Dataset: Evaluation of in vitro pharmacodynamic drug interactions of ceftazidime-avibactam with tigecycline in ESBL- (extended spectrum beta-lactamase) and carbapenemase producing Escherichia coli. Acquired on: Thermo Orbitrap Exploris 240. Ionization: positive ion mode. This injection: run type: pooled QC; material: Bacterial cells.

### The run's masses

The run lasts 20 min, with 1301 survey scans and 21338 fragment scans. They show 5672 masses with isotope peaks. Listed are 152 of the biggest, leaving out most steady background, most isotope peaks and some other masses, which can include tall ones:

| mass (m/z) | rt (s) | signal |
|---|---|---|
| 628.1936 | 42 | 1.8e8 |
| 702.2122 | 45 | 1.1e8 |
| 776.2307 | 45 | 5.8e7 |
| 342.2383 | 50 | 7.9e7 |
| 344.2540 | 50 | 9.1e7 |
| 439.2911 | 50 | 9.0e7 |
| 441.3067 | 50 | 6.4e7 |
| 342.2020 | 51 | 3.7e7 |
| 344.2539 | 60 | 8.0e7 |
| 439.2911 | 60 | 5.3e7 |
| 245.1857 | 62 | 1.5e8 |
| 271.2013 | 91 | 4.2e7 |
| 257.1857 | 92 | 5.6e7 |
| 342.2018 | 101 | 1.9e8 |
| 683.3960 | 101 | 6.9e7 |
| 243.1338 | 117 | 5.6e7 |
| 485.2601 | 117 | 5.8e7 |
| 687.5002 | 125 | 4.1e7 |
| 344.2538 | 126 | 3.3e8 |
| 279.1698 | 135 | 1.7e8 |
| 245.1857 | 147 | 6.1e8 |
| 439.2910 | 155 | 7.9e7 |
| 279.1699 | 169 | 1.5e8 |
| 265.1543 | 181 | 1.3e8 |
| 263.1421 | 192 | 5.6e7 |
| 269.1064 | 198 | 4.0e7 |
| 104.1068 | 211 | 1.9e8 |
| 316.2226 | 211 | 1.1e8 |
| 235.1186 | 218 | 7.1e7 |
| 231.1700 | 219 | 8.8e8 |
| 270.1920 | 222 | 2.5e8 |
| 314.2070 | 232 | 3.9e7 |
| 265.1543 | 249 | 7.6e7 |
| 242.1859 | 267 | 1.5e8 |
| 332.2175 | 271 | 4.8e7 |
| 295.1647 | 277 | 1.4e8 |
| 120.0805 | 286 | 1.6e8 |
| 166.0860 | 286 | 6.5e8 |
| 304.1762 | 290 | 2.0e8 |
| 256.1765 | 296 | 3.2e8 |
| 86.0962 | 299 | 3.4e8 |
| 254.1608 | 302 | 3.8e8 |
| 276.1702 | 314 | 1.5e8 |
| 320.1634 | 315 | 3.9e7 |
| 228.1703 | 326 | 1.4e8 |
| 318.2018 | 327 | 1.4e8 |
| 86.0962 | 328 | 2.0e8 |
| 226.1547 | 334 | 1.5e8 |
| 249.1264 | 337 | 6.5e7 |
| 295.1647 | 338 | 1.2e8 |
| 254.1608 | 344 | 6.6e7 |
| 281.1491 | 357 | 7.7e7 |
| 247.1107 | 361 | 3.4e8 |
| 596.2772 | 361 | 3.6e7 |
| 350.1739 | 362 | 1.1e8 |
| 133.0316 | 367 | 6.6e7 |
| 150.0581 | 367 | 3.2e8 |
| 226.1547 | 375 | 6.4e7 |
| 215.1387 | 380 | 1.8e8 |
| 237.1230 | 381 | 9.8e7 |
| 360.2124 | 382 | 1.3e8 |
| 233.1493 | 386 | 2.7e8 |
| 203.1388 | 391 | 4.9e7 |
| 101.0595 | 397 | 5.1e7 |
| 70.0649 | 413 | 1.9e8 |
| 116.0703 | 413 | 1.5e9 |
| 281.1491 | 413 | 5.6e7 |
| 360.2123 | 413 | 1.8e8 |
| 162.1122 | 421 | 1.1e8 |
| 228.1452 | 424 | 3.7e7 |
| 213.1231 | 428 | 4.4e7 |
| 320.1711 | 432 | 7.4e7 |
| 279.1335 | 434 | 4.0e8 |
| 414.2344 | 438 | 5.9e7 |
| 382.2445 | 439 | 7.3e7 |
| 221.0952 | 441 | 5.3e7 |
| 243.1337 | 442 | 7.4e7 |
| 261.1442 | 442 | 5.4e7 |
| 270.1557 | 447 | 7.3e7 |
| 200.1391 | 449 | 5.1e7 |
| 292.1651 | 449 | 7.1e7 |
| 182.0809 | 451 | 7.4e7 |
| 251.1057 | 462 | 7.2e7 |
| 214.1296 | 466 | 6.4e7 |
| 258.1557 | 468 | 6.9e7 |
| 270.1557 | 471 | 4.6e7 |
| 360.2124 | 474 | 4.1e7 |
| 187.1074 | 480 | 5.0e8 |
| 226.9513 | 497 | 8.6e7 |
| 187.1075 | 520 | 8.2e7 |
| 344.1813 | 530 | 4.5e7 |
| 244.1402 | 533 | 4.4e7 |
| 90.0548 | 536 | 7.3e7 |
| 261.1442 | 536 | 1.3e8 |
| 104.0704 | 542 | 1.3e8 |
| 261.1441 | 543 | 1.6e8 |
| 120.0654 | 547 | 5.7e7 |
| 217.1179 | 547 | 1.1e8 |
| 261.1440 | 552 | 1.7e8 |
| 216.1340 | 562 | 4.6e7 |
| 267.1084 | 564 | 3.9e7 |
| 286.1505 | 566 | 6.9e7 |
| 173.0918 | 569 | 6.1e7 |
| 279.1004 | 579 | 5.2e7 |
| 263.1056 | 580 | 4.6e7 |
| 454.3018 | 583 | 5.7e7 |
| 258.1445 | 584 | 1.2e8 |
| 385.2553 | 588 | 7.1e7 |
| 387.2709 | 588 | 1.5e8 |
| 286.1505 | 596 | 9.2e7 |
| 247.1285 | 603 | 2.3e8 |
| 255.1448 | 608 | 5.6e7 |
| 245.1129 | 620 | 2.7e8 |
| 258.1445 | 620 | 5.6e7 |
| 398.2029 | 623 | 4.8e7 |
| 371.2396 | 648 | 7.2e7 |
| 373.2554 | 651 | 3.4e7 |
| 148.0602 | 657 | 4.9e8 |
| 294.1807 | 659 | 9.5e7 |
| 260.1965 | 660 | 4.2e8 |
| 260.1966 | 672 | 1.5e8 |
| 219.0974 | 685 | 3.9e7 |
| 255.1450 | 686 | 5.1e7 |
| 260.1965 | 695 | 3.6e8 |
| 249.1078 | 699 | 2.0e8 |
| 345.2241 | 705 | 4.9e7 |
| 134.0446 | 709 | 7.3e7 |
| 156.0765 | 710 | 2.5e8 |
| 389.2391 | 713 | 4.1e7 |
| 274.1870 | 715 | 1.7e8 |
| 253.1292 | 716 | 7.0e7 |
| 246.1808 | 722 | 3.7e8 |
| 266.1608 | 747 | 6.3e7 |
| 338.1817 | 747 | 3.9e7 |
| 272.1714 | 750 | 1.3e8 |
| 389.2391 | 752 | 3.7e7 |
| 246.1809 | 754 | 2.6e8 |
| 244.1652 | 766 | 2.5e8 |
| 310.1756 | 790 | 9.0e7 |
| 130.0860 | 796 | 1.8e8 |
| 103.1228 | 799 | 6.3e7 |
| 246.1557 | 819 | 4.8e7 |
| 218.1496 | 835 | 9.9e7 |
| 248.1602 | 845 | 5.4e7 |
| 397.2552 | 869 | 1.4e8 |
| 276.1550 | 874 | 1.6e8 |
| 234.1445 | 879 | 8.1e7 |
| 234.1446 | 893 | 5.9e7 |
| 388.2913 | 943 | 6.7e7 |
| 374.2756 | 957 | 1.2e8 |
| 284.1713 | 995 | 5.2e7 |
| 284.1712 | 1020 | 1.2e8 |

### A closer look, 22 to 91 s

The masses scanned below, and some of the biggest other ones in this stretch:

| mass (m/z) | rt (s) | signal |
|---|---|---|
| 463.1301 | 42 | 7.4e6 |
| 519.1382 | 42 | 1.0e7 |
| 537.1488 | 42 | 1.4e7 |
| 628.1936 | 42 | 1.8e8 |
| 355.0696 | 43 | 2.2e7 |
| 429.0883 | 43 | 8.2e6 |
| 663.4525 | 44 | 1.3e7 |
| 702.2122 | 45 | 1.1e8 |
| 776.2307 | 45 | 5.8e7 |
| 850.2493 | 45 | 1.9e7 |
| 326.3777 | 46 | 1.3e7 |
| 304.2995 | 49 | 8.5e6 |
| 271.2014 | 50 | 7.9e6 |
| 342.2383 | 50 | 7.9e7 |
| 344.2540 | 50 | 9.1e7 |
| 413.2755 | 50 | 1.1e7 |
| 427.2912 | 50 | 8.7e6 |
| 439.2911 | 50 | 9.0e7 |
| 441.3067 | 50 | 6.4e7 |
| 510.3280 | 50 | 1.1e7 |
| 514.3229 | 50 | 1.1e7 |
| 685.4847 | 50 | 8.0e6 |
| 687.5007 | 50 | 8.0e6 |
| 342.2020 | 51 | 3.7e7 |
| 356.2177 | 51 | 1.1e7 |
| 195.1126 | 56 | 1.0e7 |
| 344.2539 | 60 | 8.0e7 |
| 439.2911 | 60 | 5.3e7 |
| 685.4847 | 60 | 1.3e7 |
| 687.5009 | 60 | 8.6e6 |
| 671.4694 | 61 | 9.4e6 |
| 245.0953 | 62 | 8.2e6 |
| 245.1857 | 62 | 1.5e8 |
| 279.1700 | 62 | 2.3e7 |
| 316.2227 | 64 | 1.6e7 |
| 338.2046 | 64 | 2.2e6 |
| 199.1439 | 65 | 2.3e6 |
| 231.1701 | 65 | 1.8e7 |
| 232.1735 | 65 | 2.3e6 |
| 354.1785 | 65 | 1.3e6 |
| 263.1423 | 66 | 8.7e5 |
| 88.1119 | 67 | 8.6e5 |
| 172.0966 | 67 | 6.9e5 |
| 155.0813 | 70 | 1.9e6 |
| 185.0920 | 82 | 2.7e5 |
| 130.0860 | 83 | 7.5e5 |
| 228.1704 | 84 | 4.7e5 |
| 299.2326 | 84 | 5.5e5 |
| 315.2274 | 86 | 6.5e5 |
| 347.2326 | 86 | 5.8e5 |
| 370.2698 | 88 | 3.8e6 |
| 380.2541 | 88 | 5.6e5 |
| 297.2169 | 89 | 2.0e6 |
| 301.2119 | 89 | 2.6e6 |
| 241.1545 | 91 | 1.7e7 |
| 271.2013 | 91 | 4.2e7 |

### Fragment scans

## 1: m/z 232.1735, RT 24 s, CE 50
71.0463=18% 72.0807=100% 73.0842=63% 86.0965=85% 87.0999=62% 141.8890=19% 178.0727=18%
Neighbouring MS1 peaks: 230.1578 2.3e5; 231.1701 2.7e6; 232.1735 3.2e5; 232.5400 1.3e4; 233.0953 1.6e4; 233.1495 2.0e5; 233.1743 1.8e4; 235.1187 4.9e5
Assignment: C11H23N2O3+; most likely C11H22N2O3 as [M+H]+. No structure assigned. The selected precursor is its M+1 isotope peak. (p = 0.82)

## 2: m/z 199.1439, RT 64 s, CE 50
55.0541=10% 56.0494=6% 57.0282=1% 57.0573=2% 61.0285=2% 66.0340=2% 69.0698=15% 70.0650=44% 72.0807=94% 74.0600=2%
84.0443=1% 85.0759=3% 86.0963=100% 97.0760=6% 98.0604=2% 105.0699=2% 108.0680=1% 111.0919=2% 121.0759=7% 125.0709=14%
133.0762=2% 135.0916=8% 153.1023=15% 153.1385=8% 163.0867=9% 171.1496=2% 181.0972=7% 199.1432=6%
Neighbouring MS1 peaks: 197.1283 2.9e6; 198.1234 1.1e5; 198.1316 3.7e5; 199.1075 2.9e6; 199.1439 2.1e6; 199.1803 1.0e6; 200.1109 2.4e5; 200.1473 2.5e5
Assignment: The ion is C10H19N2O2+. (p = 1.00).
Annotated peaks: 55.0541: C4H7+ | 56.0494: C3H6N+ | 69.0698: C5H9+ | 70.0650: C4H8N+ | 72.0807: C4H10N+ | 86.0963: C5H12N+ | 97.0760: C5H9N2+ | 121.0759: C7H9N2+ | 125.0709: C6H9N2O+ (loss of C4H10O) | 135.0916: C8H11N2+ | 153.1023: C8H13N2O+ (loss of C2H6O) | 153.1385: C9H17N2+ (loss of CH2O2) | 199.1432: C10H19N2O2+ precursor
Possible structures for C10H18N2O2 [M+H]+ (probability): 3,6-Diisopropylpiperazine-2,5-dione, CC(C)C1NC(=O)C(C(C)C)NC1=O 0.22 | 3-propan-2-yl-6-propylpiperazine-2,5-dione, CCCC1NC(=O)C(C(C)C)NC1=O 0.14 | none of these 0.64

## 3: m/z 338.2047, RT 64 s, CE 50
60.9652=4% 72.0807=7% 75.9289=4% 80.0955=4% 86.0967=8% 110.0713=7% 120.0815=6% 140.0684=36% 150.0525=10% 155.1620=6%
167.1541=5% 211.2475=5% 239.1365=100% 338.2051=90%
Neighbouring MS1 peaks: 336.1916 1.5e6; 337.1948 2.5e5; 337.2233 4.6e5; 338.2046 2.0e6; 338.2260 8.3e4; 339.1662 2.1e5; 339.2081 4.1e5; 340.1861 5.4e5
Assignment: C15H29N3NaO4+; most likely C15H29N3O4 as [M+Na]+. No structure assigned. (p = 0.95).
Annotated peaks: 72.0807: C4H10N+ | 86.0967: C5H12N+ | 110.0713: C5H8N3+ | 120.0815: C8H10N+ | 140.0684: C5H11NNaO2+ | 150.0525: C6H9NNaO2+ | 167.1541: C10H19N2+ | 239.1365: C10H20N2NaO3+ (loss of C5H9NO) | 338.2051: C15H29N3NaO4+ precursor
Possible structures for C15H29N3O4 [M+Na]+ (probability): CC(C)C(N)C(=O)NC(C(=O)NC(C(=O)O)C(C)C)C(C)C 0.35 | none of these 0.65

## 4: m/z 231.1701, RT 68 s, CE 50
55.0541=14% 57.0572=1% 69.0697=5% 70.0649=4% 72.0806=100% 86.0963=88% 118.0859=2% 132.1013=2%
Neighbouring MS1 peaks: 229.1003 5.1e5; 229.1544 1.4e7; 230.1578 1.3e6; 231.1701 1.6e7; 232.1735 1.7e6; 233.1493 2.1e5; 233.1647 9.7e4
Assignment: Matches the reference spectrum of ValylIsoleucine. Formula C11H22N2O3, ion [M+H]+, structure CCC(C)C(NC(=O)C(N)C(C)C)C(=O)O. No standard was run, so an isomer is possible.
Annotated peaks: 55.0541: C4H7+ | 70.0649: C4H8N+ | 72.0806: C4H10N+ | 86.0963: C5H12N+ | 132.1013: C6H14NO2+ (loss of C5H9NO)

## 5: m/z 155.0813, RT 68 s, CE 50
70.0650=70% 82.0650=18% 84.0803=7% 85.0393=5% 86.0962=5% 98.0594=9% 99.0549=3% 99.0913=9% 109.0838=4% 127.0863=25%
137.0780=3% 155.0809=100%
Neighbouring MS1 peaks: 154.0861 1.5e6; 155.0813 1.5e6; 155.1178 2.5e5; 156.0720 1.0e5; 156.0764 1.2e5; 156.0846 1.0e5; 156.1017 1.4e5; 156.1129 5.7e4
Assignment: The ion is C7H11N2O2+. (p = 1.00).
Annotated peaks: 70.0650: C4H8N+ (loss of C3H3NO2) | 82.0650: C5H8N+ (loss of C2H3NO2) | 84.0803: C5H10N+ (loss of C2HNO2) | 85.0393: C3H5N2O+ (loss of C4H6O) | 98.0594: C5H8NO+ (loss of C2H3NO) | 99.0549: C4H7N2O+ (loss of C3H4O) | 99.0913: C5H11N2+ (loss of C2O2) | 127.0863: C6H11N2O+ (loss of CO) | 155.0809: C7H11N2O2+ precursor

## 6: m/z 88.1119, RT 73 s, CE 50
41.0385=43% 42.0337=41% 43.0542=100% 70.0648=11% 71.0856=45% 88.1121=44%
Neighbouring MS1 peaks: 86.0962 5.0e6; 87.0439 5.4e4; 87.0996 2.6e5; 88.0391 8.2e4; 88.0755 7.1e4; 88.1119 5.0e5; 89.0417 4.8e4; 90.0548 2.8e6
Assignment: The ion is C5H14N+. (p = 1.00). Likely class: Organonitrogen compounds.
Annotated peaks: 41.0385: C3H5+ | 43.0542: C3H7+ (loss of C2H7N) | 71.0856: C5H11+ (loss of NH3) | 88.1121: C5H14N+ precursor

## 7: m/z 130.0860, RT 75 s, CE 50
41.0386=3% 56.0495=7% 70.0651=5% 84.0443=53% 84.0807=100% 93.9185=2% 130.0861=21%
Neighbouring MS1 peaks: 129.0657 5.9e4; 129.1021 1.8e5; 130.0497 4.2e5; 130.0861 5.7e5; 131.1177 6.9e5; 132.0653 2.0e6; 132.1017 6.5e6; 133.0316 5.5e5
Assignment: C6H12NO2+; most likely C6H11NO2 as [M+H]+. No structure assigned. (p = 0.99).
Annotated peaks: 56.0495: C3H6N+ (loss of C3H6O2) | 70.0651: C4H8N+ (loss of C2H4O2) | 84.0443: C4H6NO+ (loss of C2H6O) | 84.0807: C5H10N+ (loss of CH2O2) | 130.0861: C6H12NO2+ precursor
Possible structures for C6H11NO2 [M+H]+ (probability): Pipecolic acid, O=C(O)C1CCCCN1 0.35 | none of these 0.65

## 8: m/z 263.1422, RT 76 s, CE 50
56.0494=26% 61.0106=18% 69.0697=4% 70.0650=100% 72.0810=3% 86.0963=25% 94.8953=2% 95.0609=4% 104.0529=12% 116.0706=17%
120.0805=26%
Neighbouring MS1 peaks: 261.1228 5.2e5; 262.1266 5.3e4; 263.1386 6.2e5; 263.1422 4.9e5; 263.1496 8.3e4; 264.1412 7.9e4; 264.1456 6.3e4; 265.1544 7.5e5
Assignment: C11H23N2O3S+; most likely C11H22N2O3S as [M+H]+. No structure assigned. (p = 0.99). Likely class: Carboxylic acids and derivatives.
Annotated peaks: 56.0494: C3H6N+ | 61.0106: C2H5S+ | 69.0697: C5H9+ | 70.0650: C4H8N+ | 86.0963: C5H12N+ | 95.0609: C5H7N2+ | 104.0529: C4H10NS+ | 116.0706: C5H10NO2+ | 120.0805: C8H10N+
Possible structures for C11H22N2O3S [M+H]+ (probability): methionylisoleucine, CCC(C)C(NC(=O)C(N)CCSC)C(=O)O 0.42 | none of these 0.58

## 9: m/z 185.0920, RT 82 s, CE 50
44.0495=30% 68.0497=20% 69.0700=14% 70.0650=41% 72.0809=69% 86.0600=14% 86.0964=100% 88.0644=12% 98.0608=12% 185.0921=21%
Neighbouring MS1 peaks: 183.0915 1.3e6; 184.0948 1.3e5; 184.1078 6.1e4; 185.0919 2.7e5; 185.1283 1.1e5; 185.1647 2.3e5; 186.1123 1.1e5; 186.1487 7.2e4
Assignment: The ion is C8H13N2O3+. (p = 1.00).
Annotated peaks: 44.0495: C2H6N+ | 68.0497: C4H6N+ | 69.0700: C5H9+ | 70.0650: C4H8N+ | 72.0809: C4H10N+ | 86.0600: C4H8NO+ (loss of C4H5NO2) | 86.0964: C5H12N+ (loss of C3HNO3) | 98.0608: C5H8NO+ (loss of C3H5NO2) | 185.0921: C8H13N2O3+ precursor
Possible structures for C8H12N2O3 [M+H]+ (probability): 3-[3-(hydroxymethyl)pyrazin-2-yl]propane-1,2-diol, OCc1nccnc1CC(O)CO 0.08 | 4-pyrazin-2-ylbutane-1,2,3-triol, OCC(O)C(O)Cc1cnccn1 0.04 | none of these 0.88

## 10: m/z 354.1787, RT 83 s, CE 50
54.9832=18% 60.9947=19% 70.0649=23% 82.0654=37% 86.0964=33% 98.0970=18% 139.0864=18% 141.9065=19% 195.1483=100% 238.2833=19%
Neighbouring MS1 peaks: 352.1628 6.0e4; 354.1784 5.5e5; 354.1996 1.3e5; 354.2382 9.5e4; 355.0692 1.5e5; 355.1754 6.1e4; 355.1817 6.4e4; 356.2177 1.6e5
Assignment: This mass peaks at the same time as that of scan 3, and together they fit one molecule, C15H29N3O4, as [M+Na]+ there and [M+K]+ here. That would make the ion C15H29KN3O4+.
Annotated peaks: 70.0649: C4H8N+ | 82.0654: C5H8N+ | 86.0964: C5H12N+ | 98.0970: C6H12N+ | 139.0864: C7H11N2O+ | 195.1483: C11H19N2O+

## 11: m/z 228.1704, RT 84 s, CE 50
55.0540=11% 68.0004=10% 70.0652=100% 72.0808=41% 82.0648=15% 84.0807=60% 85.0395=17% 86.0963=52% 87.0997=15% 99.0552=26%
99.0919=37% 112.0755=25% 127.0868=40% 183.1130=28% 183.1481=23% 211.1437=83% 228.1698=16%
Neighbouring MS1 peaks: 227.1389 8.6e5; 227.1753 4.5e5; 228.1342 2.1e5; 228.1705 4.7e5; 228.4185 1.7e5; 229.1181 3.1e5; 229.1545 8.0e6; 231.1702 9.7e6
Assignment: The ion is C11H22N3O2+. (p = 0.99).
Annotated peaks: 55.0540: C4H7+ | 68.0004: C2N2O+• | 70.0652: C4H8N+ | 72.0808: C4H10N+ | 82.0648: C5H8N+ | 84.0807: C5H10N+ | 85.0395: C3H5N2O+ | 86.0963: C5H12N+ | 99.0552: C4H7N2O+ | 99.0919: C5H11N2+ | 112.0755: C6H10NO+ | 127.0868: C6H11N2O+ | 183.1130: C9H15N2O2+ (loss of C2H7N) | 183.1481: C10H19N2O+ (loss of CH3NO) | 211.1437: C11H19N2O2+ (loss of NH3) | 228.1698: C11H22N3O2+ precursor
Possible structures for C11H21N3O2 [M+H]+ (probability): CC(C)CC1NC(=O)C(CCCN)NC1=O (in silico) 0.07 | 3-(4-aminobutyl)-6-propan-2-ylpiperazine-2,5-dione, CC(C)C1NC(=O)C(CCCCN)NC1=O (in silico) 0.04 | none of these 0.89

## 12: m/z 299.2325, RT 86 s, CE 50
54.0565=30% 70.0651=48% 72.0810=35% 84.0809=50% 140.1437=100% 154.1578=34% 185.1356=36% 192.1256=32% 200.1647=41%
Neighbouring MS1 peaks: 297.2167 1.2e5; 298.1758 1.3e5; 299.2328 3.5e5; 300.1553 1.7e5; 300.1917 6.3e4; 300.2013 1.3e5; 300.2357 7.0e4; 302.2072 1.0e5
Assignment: The ion is C16H31N2O3+. (p = 1.00).
Annotated peaks: 70.0651: C4H8N+ | 72.0810: C4H10N+ | 84.0809: C5H10N+ | 140.1437: C9H18N+ | 200.1647: C11H22NO2+ (loss of C5H9NO)

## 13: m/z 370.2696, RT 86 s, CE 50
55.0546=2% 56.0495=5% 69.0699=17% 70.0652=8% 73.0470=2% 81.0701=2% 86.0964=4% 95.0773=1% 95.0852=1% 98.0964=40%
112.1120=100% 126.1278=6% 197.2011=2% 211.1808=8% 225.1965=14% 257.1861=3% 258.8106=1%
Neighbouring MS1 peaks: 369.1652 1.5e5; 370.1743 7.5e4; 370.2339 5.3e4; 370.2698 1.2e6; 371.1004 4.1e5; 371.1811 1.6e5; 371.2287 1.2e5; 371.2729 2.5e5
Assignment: C19H36N3O4+; most likely C19H35N3O4 as [M+H]+. No structure assigned. (p = 0.89).
Annotated peaks: 56.0495: C3H6N+ | 69.0699: C5H9+ | 70.0652: C4H8N+ | 98.0964: C6H12N+ | 112.1120: C7H14N+ | 126.1278: C8H16N+ | 211.1808: C12H23N2O+ | 225.1965: C13H25N2O+

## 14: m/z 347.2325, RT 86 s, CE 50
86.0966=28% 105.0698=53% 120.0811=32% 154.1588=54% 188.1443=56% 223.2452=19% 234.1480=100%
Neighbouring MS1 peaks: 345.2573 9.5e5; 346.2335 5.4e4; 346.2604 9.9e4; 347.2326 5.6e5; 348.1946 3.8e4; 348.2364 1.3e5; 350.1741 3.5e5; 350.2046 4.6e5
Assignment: C20H31N2O3+; most likely C20H30N2O3 as [M+H]+. No structure assigned. (p = 0.91). Likely class: Carboxylic acids and derivatives.
Annotated peaks: 86.0966: C5H12N+ | 105.0698: C8H9+ | 120.0811: C8H10N+ | 154.1588: C10H20N+ | 234.1480: C14H20NO2+

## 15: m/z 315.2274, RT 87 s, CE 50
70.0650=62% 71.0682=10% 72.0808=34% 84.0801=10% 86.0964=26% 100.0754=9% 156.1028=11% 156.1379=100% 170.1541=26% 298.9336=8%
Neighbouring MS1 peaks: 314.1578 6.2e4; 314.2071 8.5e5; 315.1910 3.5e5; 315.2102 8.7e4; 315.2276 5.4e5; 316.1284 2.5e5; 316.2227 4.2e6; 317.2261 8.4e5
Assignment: C16H31N2O4+; most likely C16H30N2O4 as [M+H]+. No structure assigned. (p = 0.96). Likely class: Carboxylic acids and derivatives.
Annotated peaks: 70.0650: C4H8N+ | 72.0808: C4H10N+ | 84.0801: C5H10N+ | 86.0964: C5H12N+ | 100.0754: C5H10NO+ | 156.1379: C9H18NO+ | 170.1541: C10H20NO+

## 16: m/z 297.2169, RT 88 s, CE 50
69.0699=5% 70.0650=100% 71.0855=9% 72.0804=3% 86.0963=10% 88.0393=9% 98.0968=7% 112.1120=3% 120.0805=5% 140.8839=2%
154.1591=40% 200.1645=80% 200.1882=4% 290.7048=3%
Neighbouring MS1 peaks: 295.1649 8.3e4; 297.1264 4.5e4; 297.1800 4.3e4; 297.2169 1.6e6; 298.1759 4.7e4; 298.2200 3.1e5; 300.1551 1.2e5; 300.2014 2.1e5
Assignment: The ion is C16H29N2O3+. (p = 0.97). Likely class: Carboxylic acids and derivatives.
Annotated peaks: 69.0699: C5H9+ | 70.0650: C4H8N+ | 71.0855: C5H11+ | 86.0963: C5H12N+ | 88.0393: C3H6NO2+ | 98.0968: C6H12N+ | 120.0805: C8H10N+ | 154.1591: C10H20N+ | 200.1645: C11H22NO2+ (loss of C5H7NO)

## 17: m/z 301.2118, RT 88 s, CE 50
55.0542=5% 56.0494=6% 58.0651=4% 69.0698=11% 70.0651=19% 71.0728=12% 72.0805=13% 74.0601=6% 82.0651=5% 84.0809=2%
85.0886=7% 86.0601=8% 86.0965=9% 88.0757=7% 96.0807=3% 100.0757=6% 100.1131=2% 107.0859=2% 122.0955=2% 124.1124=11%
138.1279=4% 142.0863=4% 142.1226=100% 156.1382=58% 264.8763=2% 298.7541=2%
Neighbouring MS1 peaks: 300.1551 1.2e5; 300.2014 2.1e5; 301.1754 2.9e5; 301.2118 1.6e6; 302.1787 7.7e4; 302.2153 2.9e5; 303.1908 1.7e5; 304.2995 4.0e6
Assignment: C15H29N2O4+; most likely C15H28N2O4 as [M+H]+. No structure assigned. (p = 0.98). Likely class: Carboxylic acids and derivatives.
Annotated peaks: 55.0542: C4H7+ | 56.0494: C3H6N+ | 58.0651: C3H8N+ | 69.0698: C5H9+ | 70.0651: C4H8N+ | 72.0805: C4H10N+ | 74.0601: C3H8NO+ | 82.0651: C5H8N+ | 86.0601: C4H8NO+ | 86.0965: C5H12N+ | 88.0757: C4H10NO+ | 100.0757: C5H10NO+ | 124.1124: C8H14N+ | 142.0863: C7H12NO2+ | 142.1226: C8H16NO+ | 156.1382: C9H18NO+

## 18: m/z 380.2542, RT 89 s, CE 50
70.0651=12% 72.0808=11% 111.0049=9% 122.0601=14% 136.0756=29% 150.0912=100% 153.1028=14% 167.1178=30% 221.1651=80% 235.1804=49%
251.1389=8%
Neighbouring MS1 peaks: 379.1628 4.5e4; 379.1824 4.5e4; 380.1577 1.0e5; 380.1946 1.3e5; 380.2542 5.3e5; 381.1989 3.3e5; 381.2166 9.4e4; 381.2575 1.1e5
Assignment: Tentative composition C20H34N3O4+. (p = 0.68).
Annotated peaks: 70.0651: C4H8N+ | 72.0808: C4H10N+ | 122.0601: C7H8NO+ | 136.0756: C8H10NO+ | 150.0912: C9H12NO+ | 153.1028: C8H13N2O+ | 167.1178: C9H15N2O+ | 221.1651: C13H21N2O+ | 235.1804: C14H23N2O+ | 251.1389: C13H19N2O3+

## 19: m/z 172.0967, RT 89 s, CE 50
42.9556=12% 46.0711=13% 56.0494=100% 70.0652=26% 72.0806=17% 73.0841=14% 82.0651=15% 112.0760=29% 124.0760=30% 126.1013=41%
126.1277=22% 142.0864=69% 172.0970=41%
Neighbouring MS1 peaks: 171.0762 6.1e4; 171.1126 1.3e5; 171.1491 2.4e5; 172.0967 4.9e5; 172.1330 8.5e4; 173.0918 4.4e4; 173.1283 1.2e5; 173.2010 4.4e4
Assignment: The ion is C8H14NO3+. (p = 1.00).
Annotated peaks: 56.0494: C3H6N+ | 70.0652: C4H8N+ | 72.0806: C4H10N+ | 82.0651: C5H8N+ (loss of C3H6O3) | 112.0760: C6H10NO+ (loss of C2H4O2) | 124.0760: C7H10NO+ (loss of CH4O2) | 142.0864: C7H12NO2+ (loss of CH2O) | 172.0970: C8H14NO3+ precursor

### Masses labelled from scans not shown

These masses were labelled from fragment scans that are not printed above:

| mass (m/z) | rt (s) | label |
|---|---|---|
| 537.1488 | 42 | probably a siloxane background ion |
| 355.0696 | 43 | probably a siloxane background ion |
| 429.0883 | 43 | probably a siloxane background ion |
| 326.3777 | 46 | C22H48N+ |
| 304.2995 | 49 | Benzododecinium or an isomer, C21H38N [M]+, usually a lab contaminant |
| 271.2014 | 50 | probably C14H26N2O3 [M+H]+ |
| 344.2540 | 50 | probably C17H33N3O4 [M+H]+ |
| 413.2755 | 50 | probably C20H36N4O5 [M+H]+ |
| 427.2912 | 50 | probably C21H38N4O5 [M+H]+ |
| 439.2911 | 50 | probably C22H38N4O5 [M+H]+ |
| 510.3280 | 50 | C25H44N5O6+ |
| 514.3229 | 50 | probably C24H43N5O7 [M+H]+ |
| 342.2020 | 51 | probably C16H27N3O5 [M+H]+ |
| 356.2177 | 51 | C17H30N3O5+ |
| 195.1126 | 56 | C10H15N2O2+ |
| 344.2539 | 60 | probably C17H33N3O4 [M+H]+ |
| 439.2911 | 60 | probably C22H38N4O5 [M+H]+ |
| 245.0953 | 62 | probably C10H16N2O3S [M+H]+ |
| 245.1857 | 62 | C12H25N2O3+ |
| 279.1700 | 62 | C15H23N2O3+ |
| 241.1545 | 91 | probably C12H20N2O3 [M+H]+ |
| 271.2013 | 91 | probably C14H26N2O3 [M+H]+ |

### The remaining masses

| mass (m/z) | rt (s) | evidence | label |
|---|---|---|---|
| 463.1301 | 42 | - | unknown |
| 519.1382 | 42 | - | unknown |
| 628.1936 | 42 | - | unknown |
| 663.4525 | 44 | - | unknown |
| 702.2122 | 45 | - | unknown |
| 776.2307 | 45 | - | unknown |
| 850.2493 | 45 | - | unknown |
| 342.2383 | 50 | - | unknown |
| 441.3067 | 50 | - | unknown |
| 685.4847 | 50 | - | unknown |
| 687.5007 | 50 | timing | probably [2M+H]+ of the molecule that gives 344.2540 (C17H33N3O4) |
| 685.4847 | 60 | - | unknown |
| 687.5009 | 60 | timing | probably [2M+H]+ of the molecule that gives 344.2539 (C17H33N3O4) |
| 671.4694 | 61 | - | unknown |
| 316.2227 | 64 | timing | probably [M+H]+ of the molecule that gives 338.2046 (C15H29N3O4) |
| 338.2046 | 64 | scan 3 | probably C15H29N3O4 [M+Na]+ |
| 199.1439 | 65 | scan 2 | C10H19N2O2+ |
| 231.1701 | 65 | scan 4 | putatively ValylIsoleucine or an isomer, C11H22N2O3 [M+H]+ |
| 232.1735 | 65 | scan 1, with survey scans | probably an isotope peak of 231.1701 |
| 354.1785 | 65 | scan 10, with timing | probably [M+K]+ of the molecule that gives 338.2046 (C15H29N3O4) |
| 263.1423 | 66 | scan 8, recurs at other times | probably C11H22N2O3S [M+H]+ (perhaps background, or a peak's tail) |
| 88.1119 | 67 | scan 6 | C5H14N+ |
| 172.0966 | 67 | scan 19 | C8H14NO3+ |
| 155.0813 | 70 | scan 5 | C7H11N2O2+ |
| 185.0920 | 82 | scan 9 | C8H13N2O3+ |
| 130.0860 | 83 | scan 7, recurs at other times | probably C6H11NO2 [M+H]+ (perhaps background, or a peak's tail) |
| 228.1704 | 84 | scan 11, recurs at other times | C11H22N3O2+ (perhaps background, or a peak's tail) |
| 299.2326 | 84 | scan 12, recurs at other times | C16H31N2O3+ (perhaps background, or a peak's tail) |
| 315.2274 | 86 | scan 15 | probably C16H30N2O4 [M+H]+ |
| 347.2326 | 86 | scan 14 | probably C20H30N2O3 [M+H]+ |
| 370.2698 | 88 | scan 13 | probably C19H35N3O4 [M+H]+ |
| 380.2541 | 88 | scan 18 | tentatively C20H34N3O4+ |
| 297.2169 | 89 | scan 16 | C16H29N2O3+ |
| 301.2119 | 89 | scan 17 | probably C15H28N2O4 [M+H]+ |

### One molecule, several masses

- At 50 s, 2 masses probably come from one molecule, C17H33N3O4: 344.2540 [M+H]+ and 687.5007 [2M+H]+.
- At 60 s, 2 masses probably come from one molecule, C17H33N3O4: 344.2539 [M+H]+ and 687.5009 [2M+H]+.
- At 64 s, 3 masses probably come from one molecule, C15H29N3O4: 338.2046 [M+Na]+, 316.2227 [M+H]+ and 354.1785 [M+K]+.